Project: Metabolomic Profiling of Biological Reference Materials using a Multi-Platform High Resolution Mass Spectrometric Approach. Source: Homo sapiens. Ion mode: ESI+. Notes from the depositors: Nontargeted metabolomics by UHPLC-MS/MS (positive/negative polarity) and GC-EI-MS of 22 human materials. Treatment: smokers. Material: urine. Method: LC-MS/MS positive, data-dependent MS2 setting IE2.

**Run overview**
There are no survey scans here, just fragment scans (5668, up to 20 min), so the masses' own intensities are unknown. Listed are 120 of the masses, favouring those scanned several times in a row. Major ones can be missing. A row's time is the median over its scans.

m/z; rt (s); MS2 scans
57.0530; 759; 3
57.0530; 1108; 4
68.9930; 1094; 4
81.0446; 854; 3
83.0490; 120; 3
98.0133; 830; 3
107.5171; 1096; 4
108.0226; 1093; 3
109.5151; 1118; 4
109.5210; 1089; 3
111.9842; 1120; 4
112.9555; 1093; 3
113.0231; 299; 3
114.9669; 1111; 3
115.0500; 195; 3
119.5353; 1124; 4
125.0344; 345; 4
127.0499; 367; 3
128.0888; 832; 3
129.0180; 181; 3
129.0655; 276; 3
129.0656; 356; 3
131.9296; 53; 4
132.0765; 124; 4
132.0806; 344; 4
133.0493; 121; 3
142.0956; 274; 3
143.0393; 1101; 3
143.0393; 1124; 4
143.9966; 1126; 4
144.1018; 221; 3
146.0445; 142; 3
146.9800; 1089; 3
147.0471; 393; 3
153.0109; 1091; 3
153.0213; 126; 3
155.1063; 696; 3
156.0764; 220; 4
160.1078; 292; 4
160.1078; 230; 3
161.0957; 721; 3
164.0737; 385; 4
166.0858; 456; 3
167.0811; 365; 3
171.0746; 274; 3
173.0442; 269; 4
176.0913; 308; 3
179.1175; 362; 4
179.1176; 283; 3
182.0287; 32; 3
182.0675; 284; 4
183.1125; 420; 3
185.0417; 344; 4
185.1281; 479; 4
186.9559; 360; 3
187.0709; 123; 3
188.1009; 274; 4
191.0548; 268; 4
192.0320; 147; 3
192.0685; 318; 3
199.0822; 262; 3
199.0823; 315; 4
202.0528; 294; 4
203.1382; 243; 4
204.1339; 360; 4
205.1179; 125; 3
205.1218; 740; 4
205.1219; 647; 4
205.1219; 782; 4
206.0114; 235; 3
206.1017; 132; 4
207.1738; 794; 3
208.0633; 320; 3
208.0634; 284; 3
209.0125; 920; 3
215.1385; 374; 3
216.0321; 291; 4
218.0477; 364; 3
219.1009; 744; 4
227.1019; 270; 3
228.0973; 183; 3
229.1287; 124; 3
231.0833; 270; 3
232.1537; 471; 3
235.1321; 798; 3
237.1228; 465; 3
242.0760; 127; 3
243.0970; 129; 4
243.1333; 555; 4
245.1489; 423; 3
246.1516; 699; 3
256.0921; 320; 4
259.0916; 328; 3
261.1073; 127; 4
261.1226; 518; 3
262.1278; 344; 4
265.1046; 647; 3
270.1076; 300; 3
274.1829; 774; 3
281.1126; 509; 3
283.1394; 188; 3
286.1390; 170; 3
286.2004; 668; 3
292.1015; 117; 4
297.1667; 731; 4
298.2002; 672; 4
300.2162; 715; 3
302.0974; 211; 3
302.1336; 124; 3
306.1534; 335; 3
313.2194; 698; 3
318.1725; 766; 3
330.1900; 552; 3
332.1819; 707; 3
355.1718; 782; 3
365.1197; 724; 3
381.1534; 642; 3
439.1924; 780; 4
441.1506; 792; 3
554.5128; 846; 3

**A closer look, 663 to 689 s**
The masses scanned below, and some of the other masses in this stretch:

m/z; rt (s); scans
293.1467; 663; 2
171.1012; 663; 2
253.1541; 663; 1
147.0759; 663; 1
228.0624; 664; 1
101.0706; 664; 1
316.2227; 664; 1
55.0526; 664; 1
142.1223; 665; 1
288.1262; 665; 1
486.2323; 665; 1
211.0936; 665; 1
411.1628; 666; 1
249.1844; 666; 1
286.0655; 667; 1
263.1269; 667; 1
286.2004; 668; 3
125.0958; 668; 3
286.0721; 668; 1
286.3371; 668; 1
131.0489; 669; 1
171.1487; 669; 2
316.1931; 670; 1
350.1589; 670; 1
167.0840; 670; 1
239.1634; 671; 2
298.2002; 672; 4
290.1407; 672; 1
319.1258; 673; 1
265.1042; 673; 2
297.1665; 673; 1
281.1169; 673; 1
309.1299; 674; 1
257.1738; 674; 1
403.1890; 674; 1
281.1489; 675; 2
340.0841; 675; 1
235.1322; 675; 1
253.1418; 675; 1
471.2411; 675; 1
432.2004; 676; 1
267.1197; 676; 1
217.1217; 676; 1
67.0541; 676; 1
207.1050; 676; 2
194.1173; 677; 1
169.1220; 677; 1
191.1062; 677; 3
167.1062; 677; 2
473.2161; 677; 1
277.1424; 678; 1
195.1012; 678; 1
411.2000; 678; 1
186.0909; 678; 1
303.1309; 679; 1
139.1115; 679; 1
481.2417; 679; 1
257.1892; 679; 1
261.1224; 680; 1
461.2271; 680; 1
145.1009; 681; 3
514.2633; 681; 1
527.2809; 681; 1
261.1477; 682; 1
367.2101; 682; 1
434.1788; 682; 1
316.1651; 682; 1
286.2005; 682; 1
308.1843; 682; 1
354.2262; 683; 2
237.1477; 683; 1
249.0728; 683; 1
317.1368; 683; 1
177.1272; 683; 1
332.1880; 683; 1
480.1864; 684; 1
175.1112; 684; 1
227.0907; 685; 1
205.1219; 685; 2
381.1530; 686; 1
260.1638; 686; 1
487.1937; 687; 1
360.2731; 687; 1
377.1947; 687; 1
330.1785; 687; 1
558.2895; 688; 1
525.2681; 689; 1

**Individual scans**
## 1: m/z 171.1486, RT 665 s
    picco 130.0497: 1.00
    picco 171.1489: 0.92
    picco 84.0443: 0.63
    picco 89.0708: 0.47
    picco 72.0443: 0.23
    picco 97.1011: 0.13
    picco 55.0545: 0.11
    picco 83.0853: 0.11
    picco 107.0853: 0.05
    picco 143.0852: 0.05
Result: C9H19N2O+; most likely C9H18N2O as [M+H]+. No structure assigned. A better scan would help confirm this. Confidence 0.80.
Peak formulas, by exact mass: 55.0545 = C4H7+ | 72.0443 = C3H6NO+ (C6H13N lost) | 83.0853 = C6H11+ (C3H8N2O lost) | 84.0443 = C4H6NO+ (C5H13N lost) | 89.0708 = C3H9N2O+ (C6H10 lost) | 97.1011 = C7H13+ (C2H6N2O lost) | 107.0853 = C8H11+ | 171.1489 = C9H19N2O+ (precursor)

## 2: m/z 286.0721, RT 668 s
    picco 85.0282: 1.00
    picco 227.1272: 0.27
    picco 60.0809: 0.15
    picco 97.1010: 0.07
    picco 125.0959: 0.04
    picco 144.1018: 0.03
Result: Fragments with one fitting formula: 85.0282 C4H5O2+, 60.0809 C3H10N+. Often a marker: 85.0282 (the acylcarnitine marker); isomers are possible.

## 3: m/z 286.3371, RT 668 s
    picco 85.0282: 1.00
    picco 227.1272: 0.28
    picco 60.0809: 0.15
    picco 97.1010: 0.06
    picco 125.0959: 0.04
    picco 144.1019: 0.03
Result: Fragments with one fitting formula: 85.0282 C4H5O2+, 60.0809 C3H10N+. Often a marker: 85.0282 (the acylcarnitine marker); isomers are possible.

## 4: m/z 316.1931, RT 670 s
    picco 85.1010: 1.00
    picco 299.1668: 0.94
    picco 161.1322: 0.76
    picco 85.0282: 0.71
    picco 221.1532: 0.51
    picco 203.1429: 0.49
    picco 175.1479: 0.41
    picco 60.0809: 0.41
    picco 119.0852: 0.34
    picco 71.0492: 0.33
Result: Best ion formula, uncertain: C16H30NO3S+. Confidence 0.78.
Peak formulas, by exact mass: 71.0492 = C4H7O+ | 85.0282 = C4H5O2+ | 85.1010 = C6H13+ | 119.0852 = C9H11+ | 161.1322 = C12H17+ | 175.1479 = C13H19+ | 203.1429 = C14H19O+ | 221.1532 = C14H21O2+ | 299.1668 = C16H27O3S+ (NH3 lost)

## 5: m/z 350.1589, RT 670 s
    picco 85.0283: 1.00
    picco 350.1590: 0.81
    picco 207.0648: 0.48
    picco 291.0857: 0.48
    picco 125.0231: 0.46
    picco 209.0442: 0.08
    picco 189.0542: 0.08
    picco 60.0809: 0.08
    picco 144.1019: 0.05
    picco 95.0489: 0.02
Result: The ion is C18H24NO6+. Confidence 0.99.
Peak formulas, by exact mass: 60.0809 = C3H10N+ | 85.0283 = C4H5O2+ | 125.0231 = C6H5O3+ | 144.1019 = C7H14NO2+ | 189.0542 = C11H9O3+ | 207.0648 = C11H11O4+ | 209.0442 = C10H9O5+ | 291.0857 = C15H15O6+ (C3H9N lost) | 350.1590 = C18H24NO6+ (precursor)

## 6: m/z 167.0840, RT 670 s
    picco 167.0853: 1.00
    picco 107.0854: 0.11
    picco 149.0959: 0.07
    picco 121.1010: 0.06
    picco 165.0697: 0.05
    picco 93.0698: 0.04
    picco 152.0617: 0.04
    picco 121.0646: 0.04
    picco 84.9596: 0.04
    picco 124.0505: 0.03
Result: Fragments with one fitting formula: 93.0698 C7H9+.

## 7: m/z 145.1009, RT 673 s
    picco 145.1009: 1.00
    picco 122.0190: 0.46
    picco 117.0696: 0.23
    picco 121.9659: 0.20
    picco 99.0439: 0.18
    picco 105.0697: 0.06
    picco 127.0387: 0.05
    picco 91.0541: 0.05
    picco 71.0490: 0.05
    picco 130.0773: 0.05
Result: Best ion formula, uncertain: C11H13+.

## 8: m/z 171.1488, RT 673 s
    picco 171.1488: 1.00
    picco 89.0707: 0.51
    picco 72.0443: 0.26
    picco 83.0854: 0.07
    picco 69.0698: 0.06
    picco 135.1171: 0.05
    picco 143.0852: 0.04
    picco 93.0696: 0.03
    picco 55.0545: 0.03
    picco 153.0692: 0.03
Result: C9H19N2O+; most likely C9H18N2O as [M+H]+. No structure assigned. Confidence 0.88.
Peak formulas, by exact mass: 55.0545 = C4H7+ | 69.0698 = C5H9+ | 72.0443 = C3H6NO+ (C6H13N lost) | 83.0854 = C6H11+ (C3H8N2O lost) | 89.0707 = C3H9N2O+ (C6H10 lost) | 93.0696 = C7H9+ | 171.1488 = C9H19N2O+ (precursor)
Candidates for C9H18N2O [M+H]+, with the chance of each: 36% 3-Cyclohexyl-1,1-dimethylurea, CN(C)C(=O)NC1CCCCC1 | 64% other

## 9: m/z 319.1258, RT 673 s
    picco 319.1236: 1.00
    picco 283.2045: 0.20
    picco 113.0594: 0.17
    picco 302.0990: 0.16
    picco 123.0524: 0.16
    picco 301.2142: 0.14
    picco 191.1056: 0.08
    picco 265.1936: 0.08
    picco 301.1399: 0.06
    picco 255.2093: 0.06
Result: Losses from the precursor: NH3 to 302.0990. Fragments with one fitting formula: 113.0594 C6H9O2+.

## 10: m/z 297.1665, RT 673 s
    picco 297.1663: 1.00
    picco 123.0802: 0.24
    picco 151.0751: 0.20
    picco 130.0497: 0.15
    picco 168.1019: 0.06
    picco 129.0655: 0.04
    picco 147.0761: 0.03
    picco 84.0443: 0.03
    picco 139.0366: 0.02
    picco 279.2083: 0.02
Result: Fragments with one fitting formula: 147.0761 C5H11N2O3+, 84.0443 C4H6NO+.

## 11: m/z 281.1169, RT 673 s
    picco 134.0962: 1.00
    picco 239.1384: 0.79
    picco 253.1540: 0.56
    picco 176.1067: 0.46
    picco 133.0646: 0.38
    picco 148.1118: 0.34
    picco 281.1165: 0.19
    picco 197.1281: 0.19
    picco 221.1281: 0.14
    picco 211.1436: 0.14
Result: The ion is C18H17O3+. A better scan would help confirm this. Much of the strong signal is not assigned to this ion.

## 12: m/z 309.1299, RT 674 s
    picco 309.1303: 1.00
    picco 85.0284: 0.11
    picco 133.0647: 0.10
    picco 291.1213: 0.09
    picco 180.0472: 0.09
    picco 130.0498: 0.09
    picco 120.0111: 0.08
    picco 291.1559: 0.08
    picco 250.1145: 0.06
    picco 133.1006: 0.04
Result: Fragments with one fitting formula: 133.1006 C10H13+, 130.0498 C5H8NO3+, 85.0284 C4H5O2+.

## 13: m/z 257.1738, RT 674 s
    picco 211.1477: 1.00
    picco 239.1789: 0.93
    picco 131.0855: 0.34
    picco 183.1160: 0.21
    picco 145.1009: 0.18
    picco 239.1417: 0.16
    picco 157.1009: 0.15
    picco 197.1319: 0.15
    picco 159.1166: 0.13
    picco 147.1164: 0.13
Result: The ion is C14H25O4+. This ion alone may not settle the call.

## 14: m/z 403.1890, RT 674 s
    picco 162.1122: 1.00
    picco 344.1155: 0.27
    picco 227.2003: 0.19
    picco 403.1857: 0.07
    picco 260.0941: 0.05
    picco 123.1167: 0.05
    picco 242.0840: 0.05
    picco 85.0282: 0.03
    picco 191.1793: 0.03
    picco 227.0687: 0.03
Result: Losses from the precursor: C3H9N to 344.1155. Formula candidates: C18H31N2O6S+ 0.57. If right, neutral C18H30N2O6S, [M+H]+. If C18H31N2O6S+: fragments: 344.1155 C15H22NO6S+, 260.0941 C11H18NO4S+, 242.0840 C11H16NO3S+, 227.2003 C14H27O2+, 162.1122 C7H16NO3+, 123.1167 C9H15+.

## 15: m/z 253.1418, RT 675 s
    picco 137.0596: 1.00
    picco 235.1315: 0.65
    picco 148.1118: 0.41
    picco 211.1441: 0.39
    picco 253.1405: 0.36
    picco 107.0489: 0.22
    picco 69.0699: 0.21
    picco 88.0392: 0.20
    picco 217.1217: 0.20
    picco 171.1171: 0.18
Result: C14H21O4+; most likely C14H20O4 as [M+H]+. No structure assigned. Confidence 0.82.
Peak formulas, by exact mass: 69.0699 = C5H9+ | 107.0489 = C7H7O+ | 137.0596 = C8H9O2+ | 171.1171 = C13H15+ | 217.1217 = C14H17O2+ (2 H2O lost) | 253.1405 = C14H21O4+ (precursor)

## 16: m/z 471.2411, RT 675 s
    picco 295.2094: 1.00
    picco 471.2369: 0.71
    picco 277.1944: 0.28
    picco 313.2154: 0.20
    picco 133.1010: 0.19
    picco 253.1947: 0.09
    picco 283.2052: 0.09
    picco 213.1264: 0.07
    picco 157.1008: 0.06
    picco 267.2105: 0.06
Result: Losses from the precursor: C6H8O6 to 295.2094. Fragments with one fitting formula: 157.1008 C12H13+, 133.1010 C10H13+. Formula candidates: C25H35N4O3S+ 0.14.

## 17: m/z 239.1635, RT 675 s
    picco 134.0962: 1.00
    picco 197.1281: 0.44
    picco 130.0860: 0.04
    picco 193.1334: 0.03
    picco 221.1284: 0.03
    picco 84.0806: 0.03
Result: The ion is C14H23O3+. A better scan would help confirm this. Much of the strong signal is not assigned to this ion.

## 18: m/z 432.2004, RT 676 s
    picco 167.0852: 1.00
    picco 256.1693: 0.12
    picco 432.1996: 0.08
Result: [M]+ of C23H30NO7, probably Diphenhydramine N-glucuronide, C[N+](C)(CCOC(c1ccccc1)c1ccccc1)C1OC(C(=O)O)C(O)C(O)C1O. Confidence 0.78. Class: Organooxygen compounds.
Peak formulas, by exact mass: 167.0852 = C13H11+ | 256.1693 = C17H22NO+ | 432.1996 = C23H30NO7+ (precursor)
Candidates for C23H30NO7 [M]+, with the chance of each: 78% Diphenhydramine N-glucuronide, C[N+](C)(CCOC(c1ccccc1)c1ccccc1)C1OC(C(=O)O)C(O)C(O)C1O | 22% other

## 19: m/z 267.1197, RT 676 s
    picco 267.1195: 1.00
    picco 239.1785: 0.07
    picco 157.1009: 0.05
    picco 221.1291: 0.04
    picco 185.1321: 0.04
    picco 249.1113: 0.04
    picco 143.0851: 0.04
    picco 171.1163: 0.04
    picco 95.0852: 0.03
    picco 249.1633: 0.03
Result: Best ion formula, uncertain: C12H20NaO5+. This ion alone may not settle the call.

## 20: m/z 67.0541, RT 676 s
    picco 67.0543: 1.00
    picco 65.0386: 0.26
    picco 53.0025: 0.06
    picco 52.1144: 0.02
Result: Best ion formula, uncertain: C5H7+. Possibly formed in the source.

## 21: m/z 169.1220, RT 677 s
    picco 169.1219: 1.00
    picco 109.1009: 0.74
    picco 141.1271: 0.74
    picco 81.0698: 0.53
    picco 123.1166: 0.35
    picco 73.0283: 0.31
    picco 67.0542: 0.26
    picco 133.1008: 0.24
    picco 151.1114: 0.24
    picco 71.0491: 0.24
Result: The ion is C10H17O2+. Confidence 1.00.
Peak formulas, by exact mass: 67.0542 = C5H7+ | 71.0491 = C4H7O+ (C6H10O lost) | 73.0283 = C3H5O2+ (C7H12 lost) | 81.0698 = C6H9+ (C4H8O2 lost) | 109.1009 = C8H13+ (C2H4O2 lost) | 123.1166 = C9H15+ (CH2O2 lost) | 133.1008 = C10H13+ (2 H2O lost) | 141.1271 = C9H17O+ (CO lost) | 151.1114 = C10H15O+ (H2O lost) | 169.1219 = C10H17O2+ (precursor)

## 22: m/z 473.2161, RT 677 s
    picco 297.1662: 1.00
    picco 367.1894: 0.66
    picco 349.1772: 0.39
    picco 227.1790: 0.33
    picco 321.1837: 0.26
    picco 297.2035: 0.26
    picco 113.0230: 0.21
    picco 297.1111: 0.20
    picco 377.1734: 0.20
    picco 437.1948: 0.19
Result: Losses from the precursor: 2 H2O to 437.1948. Fragments with one fitting formula: 113.0230 C5H5O3+.

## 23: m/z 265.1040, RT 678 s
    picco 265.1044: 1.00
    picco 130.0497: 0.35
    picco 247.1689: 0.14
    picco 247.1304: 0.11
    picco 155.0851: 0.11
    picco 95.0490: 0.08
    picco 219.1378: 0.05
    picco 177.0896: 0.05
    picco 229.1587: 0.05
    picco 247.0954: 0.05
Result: Best ion formula, uncertain: C12H18NaO5+. This ion alone may not settle the call.

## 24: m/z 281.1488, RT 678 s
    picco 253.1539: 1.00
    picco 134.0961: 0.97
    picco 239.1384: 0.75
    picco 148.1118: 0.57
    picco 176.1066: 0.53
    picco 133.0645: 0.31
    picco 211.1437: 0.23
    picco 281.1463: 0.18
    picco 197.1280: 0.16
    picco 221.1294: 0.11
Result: Best ion formula, uncertain: C14H21N2O4+. Confidence 0.90.
Peak formulas, by exact mass: 133.0645 = C9H9O+ | 134.0961 = C9H12N+ | 148.1118 = C10H14N+ | 176.1066 = C11H14NO+ | 197.1280 = C10H17N2O2+ (C4H4O2 lost) | 211.1437 = C11H19N2O2+ (C3H2O2 lost) | 239.1384 = C12H19N2O3+ (C2H2O lost) | 253.1539 = C13H21N2O3+ (CO lost) | 281.1463 = C14H21N2O4+ (precursor)

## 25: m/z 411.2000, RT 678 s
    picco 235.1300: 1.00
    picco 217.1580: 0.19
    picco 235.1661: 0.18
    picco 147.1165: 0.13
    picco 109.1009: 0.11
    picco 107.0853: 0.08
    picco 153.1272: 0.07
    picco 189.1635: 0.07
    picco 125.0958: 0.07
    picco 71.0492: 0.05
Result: Best ion formula, uncertain: C21H31O8+. Much of the strong signal is not assigned to this ion.

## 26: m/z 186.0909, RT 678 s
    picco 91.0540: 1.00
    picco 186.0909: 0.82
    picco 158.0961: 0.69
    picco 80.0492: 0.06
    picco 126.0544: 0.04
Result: The ion is C12H12NO+. Confidence 1.00.
Peak formulas, by exact mass: 80.0492 = C5H6N+ | 91.0540 = C7H7+ (C5H5NO lost) | 158.0961 = C11H12N+ (CO lost) | 186.0909 = C12H12NO+ (precursor)

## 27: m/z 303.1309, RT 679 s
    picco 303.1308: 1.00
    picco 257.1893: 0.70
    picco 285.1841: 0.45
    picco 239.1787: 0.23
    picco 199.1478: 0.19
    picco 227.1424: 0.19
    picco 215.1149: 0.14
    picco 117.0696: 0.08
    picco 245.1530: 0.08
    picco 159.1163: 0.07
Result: Best ion formula, uncertain: C14H20N2NaO4+. This ion alone may not settle the call.

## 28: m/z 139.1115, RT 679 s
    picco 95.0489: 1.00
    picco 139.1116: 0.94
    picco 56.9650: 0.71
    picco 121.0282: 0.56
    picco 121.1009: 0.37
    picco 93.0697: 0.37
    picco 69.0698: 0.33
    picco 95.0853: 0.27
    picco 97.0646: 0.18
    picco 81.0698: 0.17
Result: The ion is C9H15O+. Confidence 1.00.
Peak formulas, by exact mass: 69.0698 = C5H9+ (C4H6O lost) | 81.0698 = C6H9+ (C3H6O lost) | 93.0697 = C7H9+ (C2H6O lost) | 95.0489 = C6H7O+ (C3H8 lost) | 95.0853 = C7H11+ (C2H4O lost) | 97.0646 = C6H9O+ (C3H6 lost) | 121.1009 = C9H13+ (H2O lost) | 139.1116 = C9H15O+ (precursor)

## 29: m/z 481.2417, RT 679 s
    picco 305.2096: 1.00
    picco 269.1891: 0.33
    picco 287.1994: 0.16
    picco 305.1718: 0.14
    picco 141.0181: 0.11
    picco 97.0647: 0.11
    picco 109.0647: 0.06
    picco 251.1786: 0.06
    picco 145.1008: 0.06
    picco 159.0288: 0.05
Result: C25H37O9+; most likely C25H36O9 as [M+H]+. No structure assigned. Confidence 0.97. Class: Steroids and steroid derivatives.
Peak formulas, by exact mass: 97.0647 = C6H9O+ | 109.0647 = C7H9O+ | 141.0181 = C6H5O4+ | 145.1008 = C11H13+ | 159.0288 = C6H7O5+ | 251.1786 = C19H23+ | 269.1891 = C19H25O+ | 287.1994 = C19H27O2+ | 305.2096 = C19H29O3+

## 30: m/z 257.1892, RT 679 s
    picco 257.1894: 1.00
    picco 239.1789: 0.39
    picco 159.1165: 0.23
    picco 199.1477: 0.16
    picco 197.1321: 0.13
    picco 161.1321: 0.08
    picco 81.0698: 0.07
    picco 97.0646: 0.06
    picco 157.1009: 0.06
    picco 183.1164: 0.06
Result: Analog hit: Dehydroepiandrosterone | CC12CCC3C(CC=C4CC(O)CCC43C)C1CCC2=O | [M+H-H2O]+ | delta -14.0157 | -CH2. That gives C18H25O+. Treat the relationship as a lead only.
Peak formulas, by exact mass: 81.0698 = C6H9+ | 97.0646 = C6H9O+ | 157.1009 = C12H13+ | 159.1165 = C12H15+ (C6H10O lost) | 161.1321 = C12H17+ (C6H8O lost) | 183.1164 = C14H15+ (C4H10O lost) | 197.1321 = C15H17+ (C3H8O lost) | 199.1477 = C15H19+ (C3H6O lost) | 239.1789 = C18H23+ (H2O lost) | 257.1894 = C18H25O+ (precursor)

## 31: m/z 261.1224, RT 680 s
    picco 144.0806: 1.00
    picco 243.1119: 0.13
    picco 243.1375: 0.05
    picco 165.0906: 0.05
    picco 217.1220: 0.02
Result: The ion is C14H17N2O3+. Confidence 0.99. Class: Indoles and derivatives.
Peak formulas, by exact mass: 144.0806 = C10H10N+ | 165.0906 = C10H13O2+ (C4H4N2O lost) | 243.1119 = C14H15N2O2+ (H2O lost)

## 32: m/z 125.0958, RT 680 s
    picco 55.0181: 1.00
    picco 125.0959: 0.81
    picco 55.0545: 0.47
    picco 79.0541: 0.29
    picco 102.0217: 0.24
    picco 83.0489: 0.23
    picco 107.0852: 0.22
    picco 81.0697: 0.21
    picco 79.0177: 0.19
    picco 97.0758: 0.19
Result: The ion is C8H13O+. Possibly formed in the source. Confidence 1.00.
Peak formulas, by exact mass: 55.0181 = C3H3O+ (C5H10 lost) | 55.0545 = C4H7+ (C4H6O lost) | 79.0541 = C6H7+ (C2H6O lost) | 81.0697 = C6H9+ (C2H4O lost) | 83.0489 = C5H7O+ (C3H6 lost) | 107.0852 = C8H11+ (H2O lost) | 125.0959 = C8H13O+ (precursor)

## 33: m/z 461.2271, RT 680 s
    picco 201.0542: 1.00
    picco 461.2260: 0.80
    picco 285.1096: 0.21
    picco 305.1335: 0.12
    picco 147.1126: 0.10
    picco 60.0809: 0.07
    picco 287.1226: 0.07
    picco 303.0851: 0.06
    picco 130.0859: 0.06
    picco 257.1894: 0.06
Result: Fragments with one fitting formula: 147.1126 C6H15N2O2+, 130.0859 C6H12NO2+, 60.0809 C3H10N+.

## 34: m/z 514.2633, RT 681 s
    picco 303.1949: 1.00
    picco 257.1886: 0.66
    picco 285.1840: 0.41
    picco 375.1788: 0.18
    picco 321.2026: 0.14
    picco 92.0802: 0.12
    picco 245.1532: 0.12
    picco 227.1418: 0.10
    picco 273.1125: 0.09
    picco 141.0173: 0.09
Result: C25H40NO10+; most likely C25H36O10 as [M+NH4]+. No structure assigned. This ion alone may not settle the call. Confidence 0.72.
Peak formulas, by exact mass: 141.0173 = C6H5O4+ | 227.1418 = C16H19O+ | 245.1532 = C16H21O2+ | 273.1125 = C16H17O4+ | 285.1840 = C19H25O2+ | 303.1949 = C19H27O3+

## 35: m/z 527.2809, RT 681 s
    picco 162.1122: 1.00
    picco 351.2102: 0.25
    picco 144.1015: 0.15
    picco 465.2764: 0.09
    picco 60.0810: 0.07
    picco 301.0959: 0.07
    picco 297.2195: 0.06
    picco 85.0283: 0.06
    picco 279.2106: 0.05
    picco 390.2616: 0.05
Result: Fragments with one fitting formula: 162.1122 C7H16NO3+, 144.1015 C7H14NO2+, 85.0283 C4H5O2+, 60.0810 C3H10N+.

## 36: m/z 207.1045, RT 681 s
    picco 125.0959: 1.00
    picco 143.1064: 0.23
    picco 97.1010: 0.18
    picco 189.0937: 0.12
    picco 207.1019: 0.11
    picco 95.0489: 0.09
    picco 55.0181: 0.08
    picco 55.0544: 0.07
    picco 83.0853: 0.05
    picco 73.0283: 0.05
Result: C9H19O3S+; most likely C9H18O3S as [M+H]+. No structure assigned. Confidence 0.96.
Peak formulas, by exact mass: 55.0181 = C3H3O+ | 55.0544 = C4H7+ | 73.0283 = C3H5O2+ | 83.0853 = C6H11+ | 95.0489 = C6H7O+ | 97.1010 = C7H13+ | 125.0959 = C8H13O+ | 143.1064 = C8H15O2+ (CH4OS lost) | 189.0937 = C9H17O2S+ (H2O lost)
Candidates for C9H18O3S [M+H]+, with the chance of each: 12% C[S+]([O-])CCCCCCCC(=O)O (in silico) | 88% other

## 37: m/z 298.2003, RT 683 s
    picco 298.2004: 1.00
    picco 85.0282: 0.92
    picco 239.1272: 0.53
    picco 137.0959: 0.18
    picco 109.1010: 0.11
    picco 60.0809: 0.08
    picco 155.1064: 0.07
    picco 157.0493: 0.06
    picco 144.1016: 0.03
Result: Level 3: CAR 9:2 | C16H27NO4 | [M+H]+.
Peak formulas, by exact mass: 60.0809 = C3H10N+ | 85.0282 = C4H5O2+ | 109.1010 = C8H13+ | 137.0959 = C9H13O+ | 155.1064 = C9H15O2+ | 157.0493 = C7H9O4+ | 239.1272 = C13H19O4+ (C3H9N lost) | 298.2004 = C16H28NO4+ (precursor)

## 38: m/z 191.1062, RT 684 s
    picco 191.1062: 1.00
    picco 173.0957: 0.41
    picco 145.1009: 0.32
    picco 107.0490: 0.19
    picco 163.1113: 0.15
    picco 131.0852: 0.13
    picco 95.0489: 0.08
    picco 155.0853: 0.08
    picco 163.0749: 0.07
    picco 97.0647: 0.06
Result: The ion is C12H15O2+. Confidence 1.00.
Peak formulas, by exact mass: 95.0489 = C6H7O+ (C6H8O lost) | 97.0647 = C6H9O+ (C6H6O lost) | 107.0490 = C7H7O+ (C5H8O lost) | 131.0852 = C10H11+ (C2H4O2 lost) | 145.1009 = C11H13+ (CH2O2 lost) | 155.0853 = C12H11+ (2 H2O lost) | 163.0749 = C10H11O2+ (C2H4 lost) | 163.1113 = C11H15O+ (CO lost) | 173.0957 = C12H13O+ (H2O lost) | 191.1062 = C12H15O2+ (precursor)

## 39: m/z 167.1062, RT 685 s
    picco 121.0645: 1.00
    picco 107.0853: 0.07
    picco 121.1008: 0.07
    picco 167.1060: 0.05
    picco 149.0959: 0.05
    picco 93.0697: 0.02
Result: The ion is C10H15O2+. Confidence 1.00.
Peak formulas, by exact mass: 107.0853 = C8H11+ (C2H4O2 lost) | 121.0645 = C8H9O+ (C2H6O lost) | 121.1008 = C9H13+ (CH2O2 lost) | 149.0959 = C10H13O+ (H2O lost) | 167.1060 = C10H15O2+ (precursor)

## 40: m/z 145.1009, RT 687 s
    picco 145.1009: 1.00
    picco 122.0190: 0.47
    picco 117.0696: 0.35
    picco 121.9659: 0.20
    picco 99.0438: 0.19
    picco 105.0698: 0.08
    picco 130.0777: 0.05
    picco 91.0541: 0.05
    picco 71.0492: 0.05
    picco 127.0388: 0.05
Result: Best ion formula, uncertain: C11H13+.

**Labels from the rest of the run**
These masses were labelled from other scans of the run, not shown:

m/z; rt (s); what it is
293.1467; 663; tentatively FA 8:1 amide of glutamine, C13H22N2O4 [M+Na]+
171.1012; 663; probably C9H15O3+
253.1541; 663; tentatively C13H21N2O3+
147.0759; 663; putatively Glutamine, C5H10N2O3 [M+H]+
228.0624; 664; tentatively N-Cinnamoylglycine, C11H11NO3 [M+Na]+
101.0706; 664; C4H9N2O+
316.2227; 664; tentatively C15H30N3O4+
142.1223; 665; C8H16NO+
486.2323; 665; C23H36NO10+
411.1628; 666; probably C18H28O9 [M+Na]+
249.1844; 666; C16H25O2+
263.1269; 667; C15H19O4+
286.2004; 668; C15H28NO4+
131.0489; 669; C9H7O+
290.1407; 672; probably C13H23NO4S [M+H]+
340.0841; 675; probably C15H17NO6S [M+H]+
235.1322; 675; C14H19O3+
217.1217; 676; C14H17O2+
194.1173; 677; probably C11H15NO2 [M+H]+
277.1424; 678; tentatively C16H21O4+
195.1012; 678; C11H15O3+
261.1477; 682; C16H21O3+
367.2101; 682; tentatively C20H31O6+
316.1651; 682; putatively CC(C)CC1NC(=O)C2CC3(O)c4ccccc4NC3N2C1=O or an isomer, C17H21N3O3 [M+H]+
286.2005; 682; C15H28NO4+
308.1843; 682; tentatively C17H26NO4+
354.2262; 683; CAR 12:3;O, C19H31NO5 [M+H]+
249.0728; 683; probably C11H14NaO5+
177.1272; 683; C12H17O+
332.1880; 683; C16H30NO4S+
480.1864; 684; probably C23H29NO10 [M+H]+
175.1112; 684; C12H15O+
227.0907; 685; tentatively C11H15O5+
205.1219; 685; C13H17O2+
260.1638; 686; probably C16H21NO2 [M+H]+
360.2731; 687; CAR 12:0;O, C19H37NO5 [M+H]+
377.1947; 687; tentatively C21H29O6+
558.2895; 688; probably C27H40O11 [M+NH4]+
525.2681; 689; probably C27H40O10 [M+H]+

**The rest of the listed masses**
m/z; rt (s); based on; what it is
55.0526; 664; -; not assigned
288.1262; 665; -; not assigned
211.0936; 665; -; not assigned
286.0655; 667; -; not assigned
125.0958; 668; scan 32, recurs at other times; C8H13O+ (perhaps background, or a peak's tail)
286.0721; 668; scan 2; not assigned
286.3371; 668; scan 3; not assigned
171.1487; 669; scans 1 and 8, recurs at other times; probably C9H18N2O [M+H]+ (perhaps background, or a peak's tail)
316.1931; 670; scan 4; tentatively C16H30NO3S+
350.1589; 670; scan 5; C18H24NO6+
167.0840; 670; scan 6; not assigned
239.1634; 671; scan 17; probably C14H23O3+ (the spectrum may be mixed)
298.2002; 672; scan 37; CAR 9:2, C16H27NO4 [M+H]+
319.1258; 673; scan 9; not assigned
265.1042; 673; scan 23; tentatively C12H18NaO5+
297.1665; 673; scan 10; not assigned
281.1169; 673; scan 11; probably C18H17O3+ (the spectrum may be mixed)
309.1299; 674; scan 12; not assigned
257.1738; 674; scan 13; probably C14H25O4+
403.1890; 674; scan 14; not assigned
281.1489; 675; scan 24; tentatively C14H21N2O4+
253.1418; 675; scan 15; probably C14H20O4 [M+H]+
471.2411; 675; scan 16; not assigned
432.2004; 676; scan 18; likely Diphenhydramine N-glucuronide, C23H30NO7 [M]+
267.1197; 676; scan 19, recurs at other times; tentatively C12H20NaO5+ (perhaps background, or a peak's tail)
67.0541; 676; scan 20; tentatively C5H7+
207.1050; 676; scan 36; probably C9H18O3S [M+H]+
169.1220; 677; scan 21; C10H17O2+
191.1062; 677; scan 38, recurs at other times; C12H15O2+ (perhaps background, or a peak's tail)
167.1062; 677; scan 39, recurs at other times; C10H15O2+ (perhaps background, or a peak's tail)
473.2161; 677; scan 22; not assigned
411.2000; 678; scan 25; tentatively C21H31O8+ (the spectrum may be mixed)
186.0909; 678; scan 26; C12H12NO+
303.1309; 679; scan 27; tentatively C14H20N2NaO4+
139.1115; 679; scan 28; C9H15O+
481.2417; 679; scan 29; probably C25H36O9 [M+H]+
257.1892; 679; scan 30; C18H25O+
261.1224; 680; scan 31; C14H17N2O3+
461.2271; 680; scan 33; not assigned
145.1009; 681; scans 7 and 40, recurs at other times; tentatively C11H13+ (perhaps background, or a peak's tail)
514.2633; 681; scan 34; probably C25H36O10 [M+NH4]+
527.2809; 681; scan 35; not assigned
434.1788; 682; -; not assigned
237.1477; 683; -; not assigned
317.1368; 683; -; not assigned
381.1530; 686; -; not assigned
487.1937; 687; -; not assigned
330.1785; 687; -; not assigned